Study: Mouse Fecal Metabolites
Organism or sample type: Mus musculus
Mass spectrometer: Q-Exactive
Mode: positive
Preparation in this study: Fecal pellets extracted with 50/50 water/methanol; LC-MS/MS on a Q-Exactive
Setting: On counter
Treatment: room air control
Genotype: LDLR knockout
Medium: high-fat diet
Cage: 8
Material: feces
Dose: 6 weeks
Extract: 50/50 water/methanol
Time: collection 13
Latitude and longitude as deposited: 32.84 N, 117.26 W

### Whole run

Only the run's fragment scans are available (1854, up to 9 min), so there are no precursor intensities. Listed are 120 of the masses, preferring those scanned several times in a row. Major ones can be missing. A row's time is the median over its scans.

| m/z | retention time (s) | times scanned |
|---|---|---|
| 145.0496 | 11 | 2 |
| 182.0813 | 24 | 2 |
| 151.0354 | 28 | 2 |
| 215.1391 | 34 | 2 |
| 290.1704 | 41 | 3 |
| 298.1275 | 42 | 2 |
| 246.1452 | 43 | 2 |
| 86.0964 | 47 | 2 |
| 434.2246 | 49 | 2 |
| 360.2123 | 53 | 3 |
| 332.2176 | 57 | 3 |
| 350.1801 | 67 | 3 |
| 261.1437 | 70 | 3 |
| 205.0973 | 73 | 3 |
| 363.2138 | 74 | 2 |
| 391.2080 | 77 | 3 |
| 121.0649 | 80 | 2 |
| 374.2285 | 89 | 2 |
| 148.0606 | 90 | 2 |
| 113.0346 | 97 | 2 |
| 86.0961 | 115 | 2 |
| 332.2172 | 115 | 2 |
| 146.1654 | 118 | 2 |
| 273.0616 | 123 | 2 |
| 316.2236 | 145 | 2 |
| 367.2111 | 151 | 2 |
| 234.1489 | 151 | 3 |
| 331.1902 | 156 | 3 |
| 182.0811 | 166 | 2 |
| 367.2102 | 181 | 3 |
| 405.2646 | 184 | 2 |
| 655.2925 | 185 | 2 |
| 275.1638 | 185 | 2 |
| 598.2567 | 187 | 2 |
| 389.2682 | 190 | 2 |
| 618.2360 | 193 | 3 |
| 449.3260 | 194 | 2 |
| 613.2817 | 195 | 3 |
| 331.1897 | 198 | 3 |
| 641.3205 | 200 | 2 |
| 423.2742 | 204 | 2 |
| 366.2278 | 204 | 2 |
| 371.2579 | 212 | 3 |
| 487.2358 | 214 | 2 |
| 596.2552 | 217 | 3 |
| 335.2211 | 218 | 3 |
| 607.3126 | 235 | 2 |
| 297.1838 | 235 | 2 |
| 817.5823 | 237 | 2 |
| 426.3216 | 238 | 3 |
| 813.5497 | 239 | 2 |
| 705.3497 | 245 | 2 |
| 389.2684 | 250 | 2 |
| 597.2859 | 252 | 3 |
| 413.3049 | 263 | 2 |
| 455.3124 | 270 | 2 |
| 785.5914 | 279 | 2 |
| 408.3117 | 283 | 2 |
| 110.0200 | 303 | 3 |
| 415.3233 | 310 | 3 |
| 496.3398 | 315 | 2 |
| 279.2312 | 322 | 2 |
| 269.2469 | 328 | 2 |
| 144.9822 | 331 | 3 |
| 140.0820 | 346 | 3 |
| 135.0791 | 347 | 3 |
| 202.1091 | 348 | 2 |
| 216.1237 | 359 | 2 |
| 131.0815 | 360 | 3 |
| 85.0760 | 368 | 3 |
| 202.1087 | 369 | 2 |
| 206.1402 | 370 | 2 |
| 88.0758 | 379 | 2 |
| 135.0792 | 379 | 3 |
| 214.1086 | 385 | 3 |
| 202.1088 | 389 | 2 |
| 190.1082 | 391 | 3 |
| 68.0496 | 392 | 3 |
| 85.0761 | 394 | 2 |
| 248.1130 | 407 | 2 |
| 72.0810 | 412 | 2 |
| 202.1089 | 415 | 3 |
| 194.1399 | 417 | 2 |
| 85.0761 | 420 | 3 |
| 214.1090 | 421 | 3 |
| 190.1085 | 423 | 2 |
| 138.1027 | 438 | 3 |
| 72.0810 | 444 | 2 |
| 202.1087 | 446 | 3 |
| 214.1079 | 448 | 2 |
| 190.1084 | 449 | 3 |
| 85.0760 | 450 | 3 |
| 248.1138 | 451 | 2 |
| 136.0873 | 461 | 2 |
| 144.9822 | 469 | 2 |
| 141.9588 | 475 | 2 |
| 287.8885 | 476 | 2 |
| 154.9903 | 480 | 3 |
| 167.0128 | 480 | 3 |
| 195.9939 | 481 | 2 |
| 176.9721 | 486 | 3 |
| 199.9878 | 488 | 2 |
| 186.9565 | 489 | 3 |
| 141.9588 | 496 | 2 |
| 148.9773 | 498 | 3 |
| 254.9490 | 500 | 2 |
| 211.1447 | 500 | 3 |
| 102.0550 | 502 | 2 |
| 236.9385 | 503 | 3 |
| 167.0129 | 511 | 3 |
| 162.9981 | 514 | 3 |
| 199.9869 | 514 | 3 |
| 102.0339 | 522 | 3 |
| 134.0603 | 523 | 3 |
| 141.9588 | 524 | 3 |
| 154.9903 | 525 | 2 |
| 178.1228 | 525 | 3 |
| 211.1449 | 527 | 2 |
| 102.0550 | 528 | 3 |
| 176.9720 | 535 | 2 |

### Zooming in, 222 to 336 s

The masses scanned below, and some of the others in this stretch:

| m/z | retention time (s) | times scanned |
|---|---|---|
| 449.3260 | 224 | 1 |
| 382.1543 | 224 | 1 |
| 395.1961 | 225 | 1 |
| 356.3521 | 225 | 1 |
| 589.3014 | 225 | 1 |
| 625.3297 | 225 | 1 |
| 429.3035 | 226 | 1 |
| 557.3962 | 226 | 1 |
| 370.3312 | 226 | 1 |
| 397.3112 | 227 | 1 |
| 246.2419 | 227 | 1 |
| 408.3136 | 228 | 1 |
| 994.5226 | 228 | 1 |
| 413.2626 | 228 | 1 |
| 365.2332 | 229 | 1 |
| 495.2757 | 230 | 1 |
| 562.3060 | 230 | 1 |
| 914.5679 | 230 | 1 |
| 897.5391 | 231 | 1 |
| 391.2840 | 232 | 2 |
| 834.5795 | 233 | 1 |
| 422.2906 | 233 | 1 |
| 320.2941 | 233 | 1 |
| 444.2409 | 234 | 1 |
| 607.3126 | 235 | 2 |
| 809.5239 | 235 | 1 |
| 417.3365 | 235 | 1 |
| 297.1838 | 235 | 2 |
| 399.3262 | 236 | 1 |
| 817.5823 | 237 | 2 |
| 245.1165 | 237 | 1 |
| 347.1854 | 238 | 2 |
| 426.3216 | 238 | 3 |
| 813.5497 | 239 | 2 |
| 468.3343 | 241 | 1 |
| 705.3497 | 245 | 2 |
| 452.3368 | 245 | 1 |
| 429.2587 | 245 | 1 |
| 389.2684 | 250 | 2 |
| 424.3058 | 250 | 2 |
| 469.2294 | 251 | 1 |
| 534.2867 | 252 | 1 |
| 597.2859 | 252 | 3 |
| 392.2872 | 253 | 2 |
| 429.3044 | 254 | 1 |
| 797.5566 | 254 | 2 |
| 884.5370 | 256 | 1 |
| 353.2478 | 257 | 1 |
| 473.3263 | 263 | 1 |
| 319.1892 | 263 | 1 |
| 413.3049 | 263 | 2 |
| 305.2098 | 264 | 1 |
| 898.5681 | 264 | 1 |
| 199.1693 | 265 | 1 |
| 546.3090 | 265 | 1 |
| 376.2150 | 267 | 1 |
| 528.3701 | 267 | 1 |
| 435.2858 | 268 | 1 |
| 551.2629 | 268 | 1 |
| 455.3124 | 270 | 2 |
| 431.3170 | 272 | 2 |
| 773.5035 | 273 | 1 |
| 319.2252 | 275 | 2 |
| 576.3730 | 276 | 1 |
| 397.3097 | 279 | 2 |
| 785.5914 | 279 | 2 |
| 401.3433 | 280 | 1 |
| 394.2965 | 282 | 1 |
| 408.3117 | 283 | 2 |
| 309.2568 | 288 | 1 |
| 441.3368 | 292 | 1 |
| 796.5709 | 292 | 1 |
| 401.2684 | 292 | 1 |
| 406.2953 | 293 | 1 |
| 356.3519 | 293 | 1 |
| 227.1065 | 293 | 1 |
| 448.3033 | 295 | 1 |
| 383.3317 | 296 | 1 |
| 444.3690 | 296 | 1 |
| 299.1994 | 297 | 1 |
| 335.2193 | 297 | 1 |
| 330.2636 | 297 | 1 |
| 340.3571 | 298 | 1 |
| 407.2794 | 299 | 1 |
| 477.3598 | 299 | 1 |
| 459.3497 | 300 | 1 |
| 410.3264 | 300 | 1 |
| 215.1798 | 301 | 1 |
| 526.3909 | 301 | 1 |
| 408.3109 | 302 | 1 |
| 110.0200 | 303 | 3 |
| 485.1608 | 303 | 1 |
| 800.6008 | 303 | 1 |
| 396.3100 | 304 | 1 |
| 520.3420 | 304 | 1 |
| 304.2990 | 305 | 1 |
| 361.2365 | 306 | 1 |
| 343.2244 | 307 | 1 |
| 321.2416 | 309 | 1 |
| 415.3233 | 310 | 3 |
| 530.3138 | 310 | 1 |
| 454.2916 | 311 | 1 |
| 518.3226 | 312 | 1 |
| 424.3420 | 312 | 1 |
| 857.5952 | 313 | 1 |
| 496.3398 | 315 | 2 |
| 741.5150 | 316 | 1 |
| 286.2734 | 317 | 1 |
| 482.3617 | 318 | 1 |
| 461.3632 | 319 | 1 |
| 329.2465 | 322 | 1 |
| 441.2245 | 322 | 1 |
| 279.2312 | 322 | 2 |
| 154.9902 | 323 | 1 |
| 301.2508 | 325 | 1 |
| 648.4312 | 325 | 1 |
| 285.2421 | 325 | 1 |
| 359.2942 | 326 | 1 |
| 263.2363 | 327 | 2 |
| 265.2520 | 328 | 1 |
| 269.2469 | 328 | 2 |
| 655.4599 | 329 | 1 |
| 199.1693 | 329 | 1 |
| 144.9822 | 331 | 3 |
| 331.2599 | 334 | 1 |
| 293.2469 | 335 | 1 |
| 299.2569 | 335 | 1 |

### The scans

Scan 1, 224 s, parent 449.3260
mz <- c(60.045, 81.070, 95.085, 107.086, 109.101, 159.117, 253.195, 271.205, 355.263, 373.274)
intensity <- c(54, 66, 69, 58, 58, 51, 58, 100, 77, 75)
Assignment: Fragments with one fitting formula: 159.117 C12H15+, 109.101 C8H13+, 107.086 C8H11+, 95.085 C7H11+, 81.070 C6H9+, 60.045 C2H6NO+.

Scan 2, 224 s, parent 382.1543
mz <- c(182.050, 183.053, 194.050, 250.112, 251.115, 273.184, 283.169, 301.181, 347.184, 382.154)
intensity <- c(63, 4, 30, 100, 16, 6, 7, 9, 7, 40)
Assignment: [M+H]+ of C16H23N5O4S, probably CSc1nc(NCC=C(C)C)c2ncn(C3OC(CO)C(O)C3O)c2n1. Likely class: Purine nucleosides.
Assigned peaks:
  182.050 C6H8N5S+
  194.050 C7H8N5S+
  250.112 C11H16N5S+
  382.154 C16H24N5O4S+ precursor
Chance of each structure for C16H23N5O4S [M+H]+:
  CSc1nc(NCC=C(C)C)c2ncn(C3OC(CO)C(O)C3O)c2n1 0.72
  something else 0.28

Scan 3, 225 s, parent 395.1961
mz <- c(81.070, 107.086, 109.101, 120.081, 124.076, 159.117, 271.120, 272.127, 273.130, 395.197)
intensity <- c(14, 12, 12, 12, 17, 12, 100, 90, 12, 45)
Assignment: Best ion formula, uncertain: C23H27N2O4+.
Assigned peaks:
  81.070 C6H9+
  107.086 C8H11+
  109.101 C8H13+
  120.081 C8H10N+
  124.076 C7H10NO+
  159.117 C12H15+
  271.120 C16H17NO3+•
  272.127 C16H18NO3+
  395.197 C23H27N2O4+ precursor

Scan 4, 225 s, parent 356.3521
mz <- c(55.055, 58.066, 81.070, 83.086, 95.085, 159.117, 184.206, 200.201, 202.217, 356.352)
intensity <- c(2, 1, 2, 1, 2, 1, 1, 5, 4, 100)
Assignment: Best ion formula, uncertain: C22H46NO2+.
Assigned peaks:
  55.055 C4H7+
  58.066 C3H8N+
  81.070 C6H9+
  83.086 C6H11+
  95.085 C7H11+
  184.206 C12H26N+
  200.201 C12H26NO+
  202.217 C12H28NO+
  356.352 C22H46NO2+ precursor

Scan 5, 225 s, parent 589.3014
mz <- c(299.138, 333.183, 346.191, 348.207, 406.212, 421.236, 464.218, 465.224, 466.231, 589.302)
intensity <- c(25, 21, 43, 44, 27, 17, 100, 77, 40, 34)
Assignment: Ion C33H41N4O6+, likely [M+H]+ of C33H40N4O6; structure open. Likely class: Tetrapyrroles and derivatives.
Assigned peaks:
  299.138 C17H19N2O3+
  346.191 C22H24N3O+
  348.207 C22H26N3O+
  406.212 C24H28N3O3+
  464.218 C26H30N3O5+
  465.224 C28H33O6+
  466.231 C26H32N3O5+
  589.302 C33H41N4O6+ precursor
Chance of each structure for C33H40N4O6 [M+H]+:
  CC=C1C(=CC2=NC(=Cc3[nH]c(CC4NC(=O)C(CC)=C4C)c(C)c3CCC(=O)O)C(CCC(=O)O)=C2C)NC(=O)C1C (in silico) 0.10
  something else 0.90

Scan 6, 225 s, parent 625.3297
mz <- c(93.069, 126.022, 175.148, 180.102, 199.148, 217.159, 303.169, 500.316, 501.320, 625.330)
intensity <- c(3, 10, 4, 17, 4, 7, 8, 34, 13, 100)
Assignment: No confident match or formula.

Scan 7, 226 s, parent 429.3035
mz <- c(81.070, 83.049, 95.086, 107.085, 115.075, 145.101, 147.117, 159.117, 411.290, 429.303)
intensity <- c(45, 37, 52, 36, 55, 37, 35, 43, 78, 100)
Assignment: Fragments with one fitting formula: 159.117 C12H15+, 147.117 C11H15+, 145.101 C11H13+, 107.085 C8H11+, 95.086 C7H11+, 81.070 C6H9+.

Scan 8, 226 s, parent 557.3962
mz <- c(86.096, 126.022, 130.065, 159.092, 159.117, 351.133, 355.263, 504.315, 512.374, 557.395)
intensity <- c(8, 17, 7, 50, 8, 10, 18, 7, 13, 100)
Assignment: Losses from the precursor: CH3NO to 512.374. Fragments with one fitting formula: 159.117 C12H15+, 130.065 C9H8N+, 86.096 C5H12N+. Possible markers: 86.096 (leucine or isoleucine immonium). Ranked ion formulas (unconfirmed): C33H53N2O5+ 0.10.

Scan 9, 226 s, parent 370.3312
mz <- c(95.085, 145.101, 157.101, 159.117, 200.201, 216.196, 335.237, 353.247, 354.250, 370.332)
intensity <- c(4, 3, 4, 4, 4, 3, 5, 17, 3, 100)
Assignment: Fragments with one fitting formula: 159.117 C12H15+, 157.101 C12H13+, 145.101 C11H13+, 95.085 C7H11+.

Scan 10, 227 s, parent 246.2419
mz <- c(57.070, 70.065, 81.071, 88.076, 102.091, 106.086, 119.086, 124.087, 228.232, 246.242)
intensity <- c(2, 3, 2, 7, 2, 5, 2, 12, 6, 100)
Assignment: Composition C14H32NO2+; not identified further.

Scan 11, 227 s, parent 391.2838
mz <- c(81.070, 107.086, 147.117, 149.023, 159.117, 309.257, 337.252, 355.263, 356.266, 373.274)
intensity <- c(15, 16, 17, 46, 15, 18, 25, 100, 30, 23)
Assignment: Likely 12-Ketolithocholic acid, CC(CCC(=O)O)C1CCC2C3CCC4CC(O)CCC4(C)C3CC(=O)C12C or a close isomer (C24H38O4, [M+H]+). Likely class: Steroids and steroid derivatives.
Assigned peaks:
  81.070 C6H9+
  107.086 C8H11+
  147.117 C11H15+
  149.023 C8H5O3+
  159.117 C12H15+
  309.257 C23H33+
  337.252 C24H33O+ loss of 3 H2O
  355.263 C24H35O2+ loss of 2 H2O
  373.274 C24H37O3+ loss of H2O
Chance of each structure for C24H38O4 [M+H]+:
  12-Ketolithocholic acid, CC(CCC(=O)O)C1CCC2C3CCC4CC(O)CCC4(C)C3CC(=O)C12C 0.28
  3beta-Hydroxy-11-oxo-5beta-cholan-24-oic Acid, CC(CCC(=O)O)C1CCC2C3CCC4CC(O)CCC4(C)C3C(=O)CC12C 0.12
  3alpha,7beta-Dihydroxy-5beta-chol-22-en-24-oic Acid, CC(C=CC(=O)O)C1CCC2C3C(O)CC4CC(O)CCC4(C)C3CCC12C 0.06
  7beta-Hydroxy-12-oxo-5beta-cholan-24-oic Acid, CC(CCC(=O)O)C1CCC2C3C(O)CC4CCCCC4(C)C3CC(=O)C12C 0.05
  something else 0.49

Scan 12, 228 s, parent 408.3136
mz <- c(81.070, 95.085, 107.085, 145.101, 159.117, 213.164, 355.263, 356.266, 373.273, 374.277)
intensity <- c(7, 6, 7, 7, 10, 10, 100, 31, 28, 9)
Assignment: Best ion formula, uncertain: C24H42NO4+. Likely class: Steroids and steroid derivatives. A better scan would help confirm this.
Assigned peaks:
  81.070 C6H9+
  95.085 C7H11+
  107.085 C8H11+
  145.101 C11H13+
  159.117 C12H15+
  213.164 C16H21+
  355.263 C24H35O2+ loss of 2 H2O + NH3
  373.273 C24H37O3+ loss of H2O + NH3
Chance of each structure for C24H38O4 [M+NH4]+:
  Apocholic acid, CC(CCC(=O)O)C1CCC2=C3CCC4CC(O)CCC4(C)C3CC(O)C21C 0.28
  7alpha-hydroxy-3-oxo-5beta-cholan-24-oate, CC(CCC(=O)O)C1CCC2C3C(O)CC4CC(=O)CCC4(C)C3CCC12C 0.09
  something else 0.63

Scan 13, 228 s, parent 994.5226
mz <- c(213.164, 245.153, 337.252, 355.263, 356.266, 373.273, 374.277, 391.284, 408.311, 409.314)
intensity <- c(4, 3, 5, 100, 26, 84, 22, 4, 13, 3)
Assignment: Best ion formula, uncertain: C48H84NO16S2+. Another ion of the same compound would help confirm this.
Assigned peaks:
  213.164 C16H21+
  337.252 C24H33O+
  355.263 C24H35O2+
  373.273 C24H37O3+
  391.284 C24H39O4+
  408.311 C24H42NO4+

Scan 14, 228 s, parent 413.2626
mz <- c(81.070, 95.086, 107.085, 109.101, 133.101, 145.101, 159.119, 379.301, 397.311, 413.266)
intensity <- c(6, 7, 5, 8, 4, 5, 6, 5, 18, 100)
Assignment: Ion C24H38NaO4+, likely [M+Na]+ of C24H38O4; structure open. Likely class: Steroids and steroid derivatives.
Assigned peaks:
  81.070 C6H9+
  95.086 C7H11+
  107.085 C8H11+
  109.101 C8H13+
  133.101 C10H13+
  145.101 C11H13+
  413.266 C24H38NaO4+ precursor
Chance of each structure for C24H38O4 [M+Na]+:
  Apocholic acid, CC(CCC(=O)O)C1CCC2=C3CCC4CC(O)CCC4(C)C3CC(O)C21C 0.18
  CC(CCC(=O)O)C1CCC2C3CC(=O)C4CC(O)CCC4(C)C3CCC12C 0.10
  3a,7k-chenodeoxy-cholic-acid, CC(CCC(=O)O)C1CCC2C3C(=O)CC4CC(O)CCC4(C)C3CCC12C 0.08
  3beta-Hydroxy-11-oxo-5beta-cholan-24-oic Acid, CC(CCC(=O)O)C1CCC2C3CCC4CC(O)CCC4(C)C3C(=O)CC12C 0.03
  something else 0.61

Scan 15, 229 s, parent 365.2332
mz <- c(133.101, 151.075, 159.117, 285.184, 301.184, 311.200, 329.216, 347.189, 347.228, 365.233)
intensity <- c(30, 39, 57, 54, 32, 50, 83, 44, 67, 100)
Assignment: Best ion formula, uncertain: C21H33O5+.
Assigned peaks:
  133.101 C10H13+
  151.075 C9H11O2+
  159.117 C12H15+
  285.184 C19H25O2+
  311.200 C21H27O2+ loss of 3 H2O
  365.233 C21H33O5+ precursor

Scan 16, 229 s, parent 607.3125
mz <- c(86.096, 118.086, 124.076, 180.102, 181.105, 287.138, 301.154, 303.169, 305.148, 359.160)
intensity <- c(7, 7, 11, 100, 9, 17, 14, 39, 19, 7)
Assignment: Best ion formula, uncertain: C33H43N4O7+. Likely class: Tetrapyrroles and derivatives.
Assigned peaks:
  86.096 C5H12N+
  118.086 C5H12NO2+
  124.076 C7H10NO+
  180.102 C10H14NO2+
  287.138 C16H19N2O3+
  301.154 C17H21N2O3+
  303.169 C17H23N2O3+
  305.148 C16H21N2O4+
  359.160 C19H23N2O5+

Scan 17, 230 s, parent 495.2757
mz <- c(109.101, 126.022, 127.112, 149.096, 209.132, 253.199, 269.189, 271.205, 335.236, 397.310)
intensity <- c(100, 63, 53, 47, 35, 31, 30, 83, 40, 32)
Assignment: Fragments with one fitting formula: 109.101 C8H13+.

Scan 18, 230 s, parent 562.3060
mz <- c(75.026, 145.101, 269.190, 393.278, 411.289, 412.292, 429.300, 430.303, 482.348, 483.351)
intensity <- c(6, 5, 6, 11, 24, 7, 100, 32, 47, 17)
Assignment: Best ion formula, uncertain: C27H48NO9S+.

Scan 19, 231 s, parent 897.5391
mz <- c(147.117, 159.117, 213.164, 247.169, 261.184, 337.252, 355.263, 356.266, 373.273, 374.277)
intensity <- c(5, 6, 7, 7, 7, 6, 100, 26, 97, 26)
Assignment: Fragments with one fitting formula: 159.117 C12H15+, 147.117 C11H15+.

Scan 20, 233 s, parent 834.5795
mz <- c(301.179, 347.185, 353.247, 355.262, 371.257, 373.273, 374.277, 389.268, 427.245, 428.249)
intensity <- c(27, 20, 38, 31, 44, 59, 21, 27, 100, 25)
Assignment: Not annotated.

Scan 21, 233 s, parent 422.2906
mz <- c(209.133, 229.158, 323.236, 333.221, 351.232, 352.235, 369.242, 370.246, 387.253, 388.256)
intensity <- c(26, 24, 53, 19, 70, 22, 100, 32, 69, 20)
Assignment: [M+NH4]+ of C24H36O5; a weak lead is 3a-7,12-diketo-cholanic-acid, CC(CCC(=O)O)C1CCC2C3C(=O)CC4CC(O)CCC4(C)C3CC(=O)C12C or something close to it. Likely class: Steroids and steroid derivatives.
Assigned peaks:
  209.133 C16H17+
  229.158 C16H21O+
  323.236 C23H31O+
  333.221 C24H29O+
  351.232 C24H31O2+
  369.242 C24H33O3+ loss of 2 H2O + NH3
  387.253 C24H35O4+ loss of H2O + NH3
Chance of each structure for C24H36O5 [M+NH4]+:
  3a-7,12-diketo-cholanic-acid, CC(CCC(=O)O)C1CCC2C3C(=O)CC4CC(O)CCC4(C)C3CC(=O)C12C 0.34
  3alpha-Hydroxy-1,7-dioxo-5beta-cholan-24-oic Acid, CC(CCC(=O)O)C1CCC2C3C(=O)CC4CC(O)CC(=O)C4(C)C3CCC12C 0.05
  CC(CCC(=O)O)C1CCC2C3CC(=O)C4CC(=O)CCC4(C)C3CC(O)C12C 0.03
  something else 0.58

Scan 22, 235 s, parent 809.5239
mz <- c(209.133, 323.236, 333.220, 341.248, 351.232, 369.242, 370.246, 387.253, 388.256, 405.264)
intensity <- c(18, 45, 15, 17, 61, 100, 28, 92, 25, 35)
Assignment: Elutes with scan 21, and the two masses fit one molecule, C24H36O5, as [M+NH4]+ there and [2M+H]+ here. From this scan alone: No confident match or formula.

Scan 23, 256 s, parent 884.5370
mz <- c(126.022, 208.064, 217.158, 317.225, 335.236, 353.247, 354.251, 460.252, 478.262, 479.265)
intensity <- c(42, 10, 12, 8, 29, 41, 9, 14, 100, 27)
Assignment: Unknown.

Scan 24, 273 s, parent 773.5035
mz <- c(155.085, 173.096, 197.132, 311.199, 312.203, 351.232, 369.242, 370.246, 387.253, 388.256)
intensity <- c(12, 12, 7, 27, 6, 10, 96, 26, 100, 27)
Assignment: Best ion formula, uncertain: C48H69O8+.
Assigned peaks:
  155.085 C12H11+
  173.096 C12H13O+
  197.132 C15H17+
  311.199 C21H27O2+
  351.232 C24H31O2+
  369.242 C24H33O3+
  387.253 C24H35O4+

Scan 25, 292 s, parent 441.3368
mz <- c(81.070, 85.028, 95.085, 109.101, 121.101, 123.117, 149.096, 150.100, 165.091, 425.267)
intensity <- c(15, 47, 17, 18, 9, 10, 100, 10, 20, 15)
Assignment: Composition C29H45O3+; not identified further.
Assigned peaks:
  81.070 C6H9+
  85.028 C4H5O2+
  95.085 C7H11+
  109.101 C8H13+
  121.101 C9H13+
  123.117 C9H15+
  149.096 C10H13O+
  165.091 C10H13O2+

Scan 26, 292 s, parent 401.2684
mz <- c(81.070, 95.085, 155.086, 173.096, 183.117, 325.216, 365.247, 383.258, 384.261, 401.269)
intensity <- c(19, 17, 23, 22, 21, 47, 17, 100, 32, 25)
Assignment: Composition C25H37O4+; not identified further.
Assigned peaks:
  81.070 C6H9+
  95.085 C7H11+
  155.086 C12H11+
  173.096 C12H13O+
  183.117 C14H15+
  325.216 C22H29O2+ loss of C3H8O2
  365.247 C25H33O2+ loss of 2 H2O
  383.258 C25H35O3+ loss of H2O
  401.269 C25H37O4+ precursor
Chance of each structure for C25H36O4 [M+H]+:
  Neocyclocitrinol C, CC(=CC(O)C(C)O)C1CCC2C3=CC(=O)C4CC(=CCC(O)C4)C3CCC12C 0.10
  Cyclocitrinol, CC(O)C=CC(C)(O)C1CCC2C3=CC(=O)C4CC(=CCC(O)C4)C3CCC21C 0.09
  Isocyclocitrinol B, CC=CC(O)C(C)(O)C1CCC2C3=CC(=O)C4CC(=CCC(O)C4)C3CCC21C 0.05
  something else 0.76

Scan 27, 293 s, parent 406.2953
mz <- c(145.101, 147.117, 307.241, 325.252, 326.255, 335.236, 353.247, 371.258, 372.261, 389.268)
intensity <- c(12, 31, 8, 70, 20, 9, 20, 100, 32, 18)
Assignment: Ion C24H40NO4+, likely [M+NH4]+ of C24H36O4; structure open.
Assigned peaks:
  145.101 C11H13+
  147.117 C11H15+
  307.241 C23H31+
  325.252 C23H33O+
  335.236 C24H31O+
  353.247 C24H33O2+ loss of 2 H2O + NH3
  371.258 C24H35O3+ loss of H2O + NH3
  389.268 C24H37O4+ loss of NH3
Chance of each structure for C24H36O4 [M+NH4]+:
  3,12-Diketocholanic acid, CC(CCC(=O)O)C1CCC2C3CCC4CC(=O)CCC4(C)C3CC(=O)C12C 0.45
  3,7-Diketocholanic acid, CC(CCC(=O)O)C1CCC2C3C(=O)CC4CC(=O)CCC4(C)C3CCC12C 0.07
  something else 0.48

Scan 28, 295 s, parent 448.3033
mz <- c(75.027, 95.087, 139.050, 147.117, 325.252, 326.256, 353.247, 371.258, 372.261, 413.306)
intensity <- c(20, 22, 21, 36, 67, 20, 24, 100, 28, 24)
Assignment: Composition C26H42NO5+; not identified further. Likely class: Steroids and steroid derivatives.
Assigned peaks:
  95.087 C7H11+
  147.117 C11H15+
  325.252 C23H33O+
  353.247 C24H33O2+
  371.258 C24H35O3+ loss of C2H7NO2

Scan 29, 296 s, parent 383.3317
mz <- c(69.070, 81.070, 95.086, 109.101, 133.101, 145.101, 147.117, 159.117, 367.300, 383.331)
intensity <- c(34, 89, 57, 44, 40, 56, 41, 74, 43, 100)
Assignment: Level 4: C27H43O+.
Assigned peaks:
  69.070 C5H9+
  81.070 C6H9+
  95.086 C7H11+
  109.101 C8H13+
  133.101 C10H13+
  145.101 C11H13+
  147.117 C11H15+
  159.117 C12H15+
  367.300 C26H39O+ loss of CH4
  383.331 C27H43O+ precursor

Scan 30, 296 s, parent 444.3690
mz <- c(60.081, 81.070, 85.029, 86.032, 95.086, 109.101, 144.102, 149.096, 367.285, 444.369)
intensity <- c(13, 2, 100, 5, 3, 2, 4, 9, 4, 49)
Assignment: CAR 18:0;O, C25H49NO5, [M+H]+; acylcarnitine by its class-specific fragments.
Assigned peaks:
  60.081 C3H10N+
  85.029 C4H5O2+
  149.096 C10H13O+
  444.369 C25H50NO5+ precursor

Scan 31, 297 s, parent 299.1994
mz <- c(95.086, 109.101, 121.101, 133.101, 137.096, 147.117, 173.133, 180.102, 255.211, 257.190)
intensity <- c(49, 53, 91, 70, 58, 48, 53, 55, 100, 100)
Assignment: Composition C20H27O2+; not identified further.
Assigned peaks:
  95.086 C7H11+
  109.101 C8H13+
  121.101 C9H13+
  133.101 C10H13+
  137.096 C9H13O+
  147.117 C11H15+
  173.133 C13H17+
  255.211 C19H27+ loss of CO2
  257.190 C18H25O+ loss of C2H2O
Chance of each structure for C20H26O2 [M+H]+:
  CC(C=CC1=CCC2CC1C2(C)C)=CC=CC(C)=CC(=O)O 0.10
  3,4-didehydroretinoic acid, CC(C=CC1=C(C)C=CCC1(C)C)=CC=CC(C)=CC(=O)O 0.08
  something else 0.82

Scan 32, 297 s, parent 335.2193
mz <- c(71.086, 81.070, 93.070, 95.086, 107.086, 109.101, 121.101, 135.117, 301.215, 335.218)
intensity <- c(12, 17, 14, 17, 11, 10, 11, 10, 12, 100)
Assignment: C18H32NaO4+ fits the precursor's mass; [M+Na]+ of C18H32O4. Structure not assigned.
Assigned peaks:
  71.086 C5H11+
  81.070 C6H9+
  93.070 C7H9+
  95.086 C7H11+
  107.086 C8H11+
  109.101 C8H13+
  121.101 C9H13+
  135.117 C10H15+
  335.218 C18H32NaO4+ precursor

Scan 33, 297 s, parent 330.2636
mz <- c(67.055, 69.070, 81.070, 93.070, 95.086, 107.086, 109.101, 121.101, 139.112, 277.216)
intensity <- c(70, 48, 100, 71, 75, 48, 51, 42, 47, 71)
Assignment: Elutes with scan 32, and together they fit one molecule, C18H32O4, as [M+Na]+ there and [M+NH4]+ here. So this ion is probably C18H36NO4+.
Assigned peaks:
  67.055 C5H7+
  69.070 C5H9+
  81.070 C6H9+
  93.070 C7H9+
  95.086 C7H11+
  107.086 C8H11+
  109.101 C8H13+
  121.101 C9H13+
  139.112 C9H15O+
  277.216 C18H29O2+ loss of 2 H2O + NH3

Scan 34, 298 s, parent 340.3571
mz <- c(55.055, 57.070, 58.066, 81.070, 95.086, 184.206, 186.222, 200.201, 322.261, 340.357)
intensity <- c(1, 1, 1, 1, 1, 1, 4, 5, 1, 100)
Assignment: Composition C22H46NO+; not identified further.
Assigned peaks:
  55.055 C4H7+
  57.070 C4H9+
  58.066 C3H8N+
  81.070 C6H9+
  95.086 C7H11+
  184.206 C12H26N+
  186.222 C12H28N+
  200.201 C12H26NO+
  340.357 C22H46NO+ precursor

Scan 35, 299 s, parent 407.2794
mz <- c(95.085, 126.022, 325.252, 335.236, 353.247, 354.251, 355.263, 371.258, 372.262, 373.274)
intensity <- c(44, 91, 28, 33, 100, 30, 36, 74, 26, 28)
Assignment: Ion C24H39O5+, likely [M+H]+ of C24H38O5; structure open. Likely class: Steroids and steroid derivatives.
Assigned peaks:
  95.085 C7H11+
  325.252 C23H33O+
  335.236 C24H31O+
  353.247 C24H33O2+ loss of 3 H2O
  371.258 C24H35O3+ loss of 2 H2O

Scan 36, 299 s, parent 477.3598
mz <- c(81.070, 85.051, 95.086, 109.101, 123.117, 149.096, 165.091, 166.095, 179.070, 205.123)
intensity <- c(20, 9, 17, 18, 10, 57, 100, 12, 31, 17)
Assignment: Composition C29H49O5+; not identified further. Another ion of the same compound would help confirm this.
Assigned peaks:
  81.070 C6H9+
  95.086 C7H11+
  109.101 C8H13+
  123.117 C9H15+
  149.096 C10H13O+
  165.091 C10H13O2+
  179.070 C10H11O3+
  205.123 C13H17O2+

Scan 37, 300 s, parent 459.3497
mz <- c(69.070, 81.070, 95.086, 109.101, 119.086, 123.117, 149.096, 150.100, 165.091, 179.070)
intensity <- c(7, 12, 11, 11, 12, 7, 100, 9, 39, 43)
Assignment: Composition C29H47O4+; not identified further. Likely class: Prenol lipids.
Assigned peaks:
  69.070 C5H9+
  81.070 C6H9+
  95.086 C7H11+
  109.101 C8H13+
  119.086 C9H11+
  123.117 C9H15+
  149.096 C10H13O+
  165.091 C10H13O2+
  179.070 C10H11O3+

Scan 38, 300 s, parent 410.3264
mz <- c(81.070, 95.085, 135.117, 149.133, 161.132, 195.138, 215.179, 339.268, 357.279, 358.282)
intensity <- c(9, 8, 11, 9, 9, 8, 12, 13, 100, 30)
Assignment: Level 2: Deoxycholic acid | C24H40O4 | [M+NH4]+ | CC(CCC(=O)O)C1CCC2C3CCC4CC(O)CCC4(C)C3CC(O)C12C Ambiguous: ChenoDeoxyCholic acid (CC(CCC(=O)O)C1CCC2C3C(O)CC4CC(O)CCC4(C)C3CCC12C) fits too. Belongs to Steroids and steroid derivatives.
Assigned peaks:
  81.070 C6H9+
  95.085 C7H11+
  135.117 C10H15+
  149.133 C11H17+
  161.132 C12H17+
  195.138 C12H19O2+
  215.179 C16H23+
  339.268 C24H35O+
  357.279 C24H37O2+ loss of 2 H2O + NH3

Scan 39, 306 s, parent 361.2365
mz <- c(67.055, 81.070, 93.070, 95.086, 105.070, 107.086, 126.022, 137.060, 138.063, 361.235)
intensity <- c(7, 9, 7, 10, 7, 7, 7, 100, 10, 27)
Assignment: Best ion formula, uncertain: C22H33O4+.
Assigned peaks:
  67.055 C5H7+
  81.070 C6H9+
  93.070 C7H9+
  95.086 C7H11+
  105.070 C8H9+
  107.086 C8H11+
  137.060 C8H9O2+
  361.235 C22H33O4+ precursor

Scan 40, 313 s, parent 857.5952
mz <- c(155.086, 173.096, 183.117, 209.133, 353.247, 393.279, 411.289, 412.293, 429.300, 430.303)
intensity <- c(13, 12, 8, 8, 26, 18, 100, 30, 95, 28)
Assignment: Best ion formula, uncertain: C54H81O8+. Another ion of the same compound would help confirm this.
Assigned peaks:
  155.086 C12H11+
  173.096 C12H13O+
  183.117 C14H15+
  209.133 C16H17+
  353.247 C24H33O2+
  393.279 C27H37O2+
  411.289 C27H39O3+
  429.300 C27H41O4+

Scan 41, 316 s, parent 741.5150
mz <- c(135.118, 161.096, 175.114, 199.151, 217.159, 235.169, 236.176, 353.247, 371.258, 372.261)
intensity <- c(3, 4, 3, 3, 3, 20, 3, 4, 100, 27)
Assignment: Formula C24H34O3, ion [2M+H]+. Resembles 3-Oxochola-4,6-dien-24-oic Acid (C1CC(C(C)CCC(=O)O)C2(C)CCC3C(C=CC4=CC(=O)CCC43C)C12) but not peak for peak; possibly an isomer.
Assigned peaks:
  217.159 C15H21O+
  235.169 C15H23O2+
  353.247 C24H33O2+
  371.258 C24H35O3+

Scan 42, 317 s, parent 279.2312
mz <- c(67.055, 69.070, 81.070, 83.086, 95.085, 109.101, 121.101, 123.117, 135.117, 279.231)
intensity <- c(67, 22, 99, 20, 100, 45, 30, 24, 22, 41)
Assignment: Composition C18H31O2+; not identified further. Likely class: Fatty Acyls.
Assigned peaks:
  67.055 C5H7+
  69.070 C5H9+
  81.070 C6H9+
  83.086 C6H11+
  95.085 C7H11+
  109.101 C8H13+
  121.101 C9H13+
  123.117 C9H15+
  135.117 C10H15+
  279.231 C18H31O2+ precursor

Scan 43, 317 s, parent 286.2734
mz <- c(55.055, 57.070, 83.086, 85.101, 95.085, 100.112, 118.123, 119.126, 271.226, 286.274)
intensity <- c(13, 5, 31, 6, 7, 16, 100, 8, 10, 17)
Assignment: Ion C17H36NO2+, likely [M+H]+ of C17H35NO2; structure open.
Assigned peaks:
  55.055 C4H7+
  57.070 C4H9+
  83.086 C6H11+
  85.101 C6H13+
  95.085 C7H11+
  100.112 C6H14N+
  118.123 C6H16NO+
  286.274 C17H36NO2+ precursor
Chance of each structure for C17H35NO2 [M+H]+:
  CCCCCCCCCCC(=O)NC(CO)CCCC (in silico) 0.12
  something else 0.88

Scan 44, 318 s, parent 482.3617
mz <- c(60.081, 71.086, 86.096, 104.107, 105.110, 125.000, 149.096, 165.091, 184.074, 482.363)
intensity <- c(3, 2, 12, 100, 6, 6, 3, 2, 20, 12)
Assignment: C24H52NO6P, seen as [M+H]+: LPC O-16:0. Branching and the place of the chain on the backbone are not determined.
Assigned peaks:
  60.081 C3H10N+
  71.086 C5H11+
  86.096 C5H12N+
  104.107 C5H14NO+
  125.000 C2H6O4P+
  184.074 C5H15NO4P+
  482.363 C24H53NO6P+ precursor

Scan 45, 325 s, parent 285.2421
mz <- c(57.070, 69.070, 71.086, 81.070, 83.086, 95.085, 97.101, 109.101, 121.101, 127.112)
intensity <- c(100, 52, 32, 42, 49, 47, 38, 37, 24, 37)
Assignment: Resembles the [M+H-H2O]+ spectrum of 3-hydroxystearic acid (CCCCCCCCCCCCCCCC(O)CC(=O)O, m/z 283.2632); the precursor differs by +O -CH2. Ion formula C17H33O3+. The formula is firmer than the structure.
Assigned peaks:
  57.070 C4H9+
  69.070 C5H9+
  71.086 C5H11+
  81.070 C6H9+
  83.086 C6H11+
  95.085 C7H11+
  97.101 C7H13+
  109.101 C8H13+
  121.101 C9H13+
  127.112 C8H15O+

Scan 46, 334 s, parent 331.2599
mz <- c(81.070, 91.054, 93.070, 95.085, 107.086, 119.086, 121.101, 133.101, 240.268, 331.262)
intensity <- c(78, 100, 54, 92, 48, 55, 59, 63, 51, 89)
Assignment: Composition C22H35O2+; not identified further.
Assigned peaks:
  81.070 C6H9+
  91.054 C7H7+
  93.070 C7H9+
  95.085 C7H11+
  107.086 C8H11+
  119.086 C9H11+
  121.101 C9H13+
  133.101 C10H13+
  331.262 C22H35O2+ precursor

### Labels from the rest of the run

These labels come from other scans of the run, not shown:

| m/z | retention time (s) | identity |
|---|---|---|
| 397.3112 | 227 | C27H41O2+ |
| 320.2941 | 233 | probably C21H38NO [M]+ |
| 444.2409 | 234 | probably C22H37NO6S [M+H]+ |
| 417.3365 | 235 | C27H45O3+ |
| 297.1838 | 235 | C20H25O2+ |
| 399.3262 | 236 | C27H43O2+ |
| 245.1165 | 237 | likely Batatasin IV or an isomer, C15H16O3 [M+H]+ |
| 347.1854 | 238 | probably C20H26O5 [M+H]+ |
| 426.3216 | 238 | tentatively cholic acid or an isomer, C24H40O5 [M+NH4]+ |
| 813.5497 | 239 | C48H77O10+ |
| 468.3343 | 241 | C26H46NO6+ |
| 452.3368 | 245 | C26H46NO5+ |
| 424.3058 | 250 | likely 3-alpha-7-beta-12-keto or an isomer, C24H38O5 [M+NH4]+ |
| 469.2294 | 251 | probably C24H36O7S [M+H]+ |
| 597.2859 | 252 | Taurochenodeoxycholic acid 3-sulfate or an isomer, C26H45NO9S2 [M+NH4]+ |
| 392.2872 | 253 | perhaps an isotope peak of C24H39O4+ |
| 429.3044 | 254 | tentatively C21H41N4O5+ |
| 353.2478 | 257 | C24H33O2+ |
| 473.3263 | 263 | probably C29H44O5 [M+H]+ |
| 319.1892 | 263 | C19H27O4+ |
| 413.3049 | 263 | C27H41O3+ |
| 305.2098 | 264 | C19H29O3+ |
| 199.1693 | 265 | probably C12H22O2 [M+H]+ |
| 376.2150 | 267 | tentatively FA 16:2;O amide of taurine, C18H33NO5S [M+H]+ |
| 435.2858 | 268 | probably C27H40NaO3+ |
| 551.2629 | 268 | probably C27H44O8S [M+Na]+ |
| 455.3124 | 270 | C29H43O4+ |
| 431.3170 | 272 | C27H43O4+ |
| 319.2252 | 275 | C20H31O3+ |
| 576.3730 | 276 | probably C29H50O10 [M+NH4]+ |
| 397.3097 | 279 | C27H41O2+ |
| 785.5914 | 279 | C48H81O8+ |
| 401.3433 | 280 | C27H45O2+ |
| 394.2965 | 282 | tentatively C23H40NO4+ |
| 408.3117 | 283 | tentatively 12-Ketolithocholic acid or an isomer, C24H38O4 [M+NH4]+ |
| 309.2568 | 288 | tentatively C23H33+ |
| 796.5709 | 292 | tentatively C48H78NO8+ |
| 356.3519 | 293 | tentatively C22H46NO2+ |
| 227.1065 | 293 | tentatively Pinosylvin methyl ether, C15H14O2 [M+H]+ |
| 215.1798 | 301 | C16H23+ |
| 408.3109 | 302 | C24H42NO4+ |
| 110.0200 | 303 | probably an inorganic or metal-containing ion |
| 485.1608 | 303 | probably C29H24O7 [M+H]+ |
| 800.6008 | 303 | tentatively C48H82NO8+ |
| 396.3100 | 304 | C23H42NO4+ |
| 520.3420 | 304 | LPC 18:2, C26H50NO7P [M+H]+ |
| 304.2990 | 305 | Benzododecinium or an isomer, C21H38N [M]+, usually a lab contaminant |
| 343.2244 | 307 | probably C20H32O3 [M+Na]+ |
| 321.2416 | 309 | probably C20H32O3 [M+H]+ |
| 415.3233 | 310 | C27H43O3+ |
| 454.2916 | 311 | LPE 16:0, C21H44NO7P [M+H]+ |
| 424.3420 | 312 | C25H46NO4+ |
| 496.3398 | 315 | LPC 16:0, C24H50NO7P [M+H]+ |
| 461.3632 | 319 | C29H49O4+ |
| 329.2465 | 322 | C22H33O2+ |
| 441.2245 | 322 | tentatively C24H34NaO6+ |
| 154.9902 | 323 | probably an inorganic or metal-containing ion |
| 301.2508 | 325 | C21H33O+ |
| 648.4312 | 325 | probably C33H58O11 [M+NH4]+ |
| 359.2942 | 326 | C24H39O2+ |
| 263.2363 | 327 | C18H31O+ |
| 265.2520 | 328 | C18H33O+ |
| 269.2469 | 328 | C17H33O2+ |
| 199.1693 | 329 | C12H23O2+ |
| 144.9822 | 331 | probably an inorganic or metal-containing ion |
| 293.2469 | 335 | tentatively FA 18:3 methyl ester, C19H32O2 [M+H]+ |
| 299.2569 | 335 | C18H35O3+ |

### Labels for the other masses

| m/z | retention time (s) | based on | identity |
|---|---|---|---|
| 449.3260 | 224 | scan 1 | no label |
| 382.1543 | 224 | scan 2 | likely CSc1nc(NCC=C(C)C)c2ncn(C3OC(CO)C(O)C3O)c2n1, C16H23N5O4S [M+H]+ |
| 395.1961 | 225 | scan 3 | tentatively C23H27N2O4+ |
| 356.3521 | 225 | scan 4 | tentatively C22H46NO2+ |
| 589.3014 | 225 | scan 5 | probably C33H40N4O6 [M+H]+ |
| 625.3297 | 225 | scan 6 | no label |
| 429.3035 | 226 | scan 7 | no label |
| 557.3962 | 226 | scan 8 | no label |
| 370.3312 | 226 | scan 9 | no label |
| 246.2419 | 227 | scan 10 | probably C14H32NO2+ |
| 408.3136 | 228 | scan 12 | tentatively C24H42NO4+ |
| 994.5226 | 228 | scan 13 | tentatively C48H84NO16S2+ |
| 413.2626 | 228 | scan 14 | probably C24H38O4 [M+Na]+ |
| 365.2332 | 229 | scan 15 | tentatively C21H33O5+ |
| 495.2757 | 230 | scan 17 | no label |
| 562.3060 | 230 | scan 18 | tentatively C27H48NO9S+ |
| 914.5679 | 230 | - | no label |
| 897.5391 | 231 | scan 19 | no label |
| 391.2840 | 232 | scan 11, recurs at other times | likely 12-Ketolithocholic acid or an isomer, C24H38O4 [M+H]+ (perhaps background, or a peak's tail) |
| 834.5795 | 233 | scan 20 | no label |
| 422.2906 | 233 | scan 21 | tentatively 3a-7,12-diketo-cholanic-acid or an isomer, C24H36O5 [M+NH4]+ |
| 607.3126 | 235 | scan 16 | tentatively C33H43N4O7+ |
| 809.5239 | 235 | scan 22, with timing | probably [2M+H]+ of the molecule that gives 422.2906 (tentatively 3a-7,12-diketo-cholanic-acid or an isomer) |
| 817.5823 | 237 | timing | probably [2M+H]+ of the molecule that gives 426.3216 (tentatively cholic acid or an isomer) |
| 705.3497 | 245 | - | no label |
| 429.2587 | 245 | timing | probably [M+Na]+ of the molecule that gives 424.3058 (likely 3-alpha-7-beta-12-keto or an isomer) |
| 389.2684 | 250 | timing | probably [M+H-H2O]+ of the molecule that gives 424.3058 (likely 3-alpha-7-beta-12-keto or an isomer) |
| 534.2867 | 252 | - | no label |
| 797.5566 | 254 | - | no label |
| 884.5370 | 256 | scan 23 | no label |
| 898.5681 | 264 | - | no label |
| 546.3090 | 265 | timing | probably [M+NH4]+ of the molecule that gives 551.2629 (C27H44O8S) |
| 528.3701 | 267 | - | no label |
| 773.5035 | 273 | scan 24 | tentatively C48H69O8+ |
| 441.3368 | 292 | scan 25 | C29H45O3+ |
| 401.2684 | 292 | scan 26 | C25H37O4+ |
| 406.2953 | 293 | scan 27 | probably C24H36O4 [M+NH4]+ |
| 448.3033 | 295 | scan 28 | C26H42NO5+ |
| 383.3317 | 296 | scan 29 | C27H43O+ |
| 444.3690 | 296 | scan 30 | CAR 18:0;O, C25H49NO5 [M+H]+ |
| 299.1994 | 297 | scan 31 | C20H27O2+ |
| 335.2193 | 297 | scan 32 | probably C18H32O4 [M+Na]+ |
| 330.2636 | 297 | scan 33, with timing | probably [M+NH4]+ of the molecule that gives 335.2193 (C18H32O4) |
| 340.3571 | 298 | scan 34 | C22H46NO+ |
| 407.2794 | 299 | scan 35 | probably C24H38O5 [M+H]+ |
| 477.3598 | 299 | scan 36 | probably C29H49O5+ |
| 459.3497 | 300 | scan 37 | C29H47O4+ |
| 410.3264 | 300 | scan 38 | putatively Deoxycholic acid or an isomer, C24H40O4 [M+NH4]+ |
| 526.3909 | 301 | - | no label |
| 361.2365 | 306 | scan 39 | tentatively C22H33O4+ |
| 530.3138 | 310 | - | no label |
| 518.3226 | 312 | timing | probably [M+Na]+ of the molecule that gives 496.3398 (LPC 16:0) |
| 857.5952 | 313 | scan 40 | tentatively C54H81O8+ |
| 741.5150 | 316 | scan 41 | tentatively 3-Oxochola-4,6-dien-24-oic Acid or an isomer, C24H34O3 [2M+H]+ |
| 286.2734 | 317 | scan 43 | probably C17H35NO2 [M+H]+ |
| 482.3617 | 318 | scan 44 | putatively LPC O-16:0, C24H52NO6P [M+H]+ |
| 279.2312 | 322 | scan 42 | C18H31O2+ |
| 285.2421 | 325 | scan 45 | C17H33O3+ |
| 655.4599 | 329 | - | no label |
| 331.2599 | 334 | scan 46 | C22H35O2+ |

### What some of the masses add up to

- At 233 s, 2 masses probably come from one molecule, tentatively 3a-7,12-diketo-cholanic-acid or an isomer (C24H36O5): 422.2906 [M+NH4]+ and 809.5239 [2M+H]+.
- At 238 s, 2 masses probably come from one molecule, tentatively cholic acid or an isomer (C24H40O5): 426.3216 [M+NH4]+ and 817.5823 [2M+H]+.
- At 250 s, 3 masses probably come from one molecule, likely 3-alpha-7-beta-12-keto or an isomer (C24H38O5): 424.3058 [M+NH4]+, 429.2587 [M+Na]+ and 389.2684 [M+H-H2O]+.
- At 268 s, 2 masses probably come from one molecule, C27H44O8S: 551.2629 [M+Na]+ and 546.3090 [M+NH4]+.
- At 297 s, 2 masses probably come from one molecule, C18H32O4: 335.2193 [M+Na]+ and 330.2636 [M+NH4]+.
- At 315 s, 2 masses probably come from one molecule, LPC 16:0 (C24H50NO7P): 496.3398 [M+H]+ and 518.3226 [M+Na]+.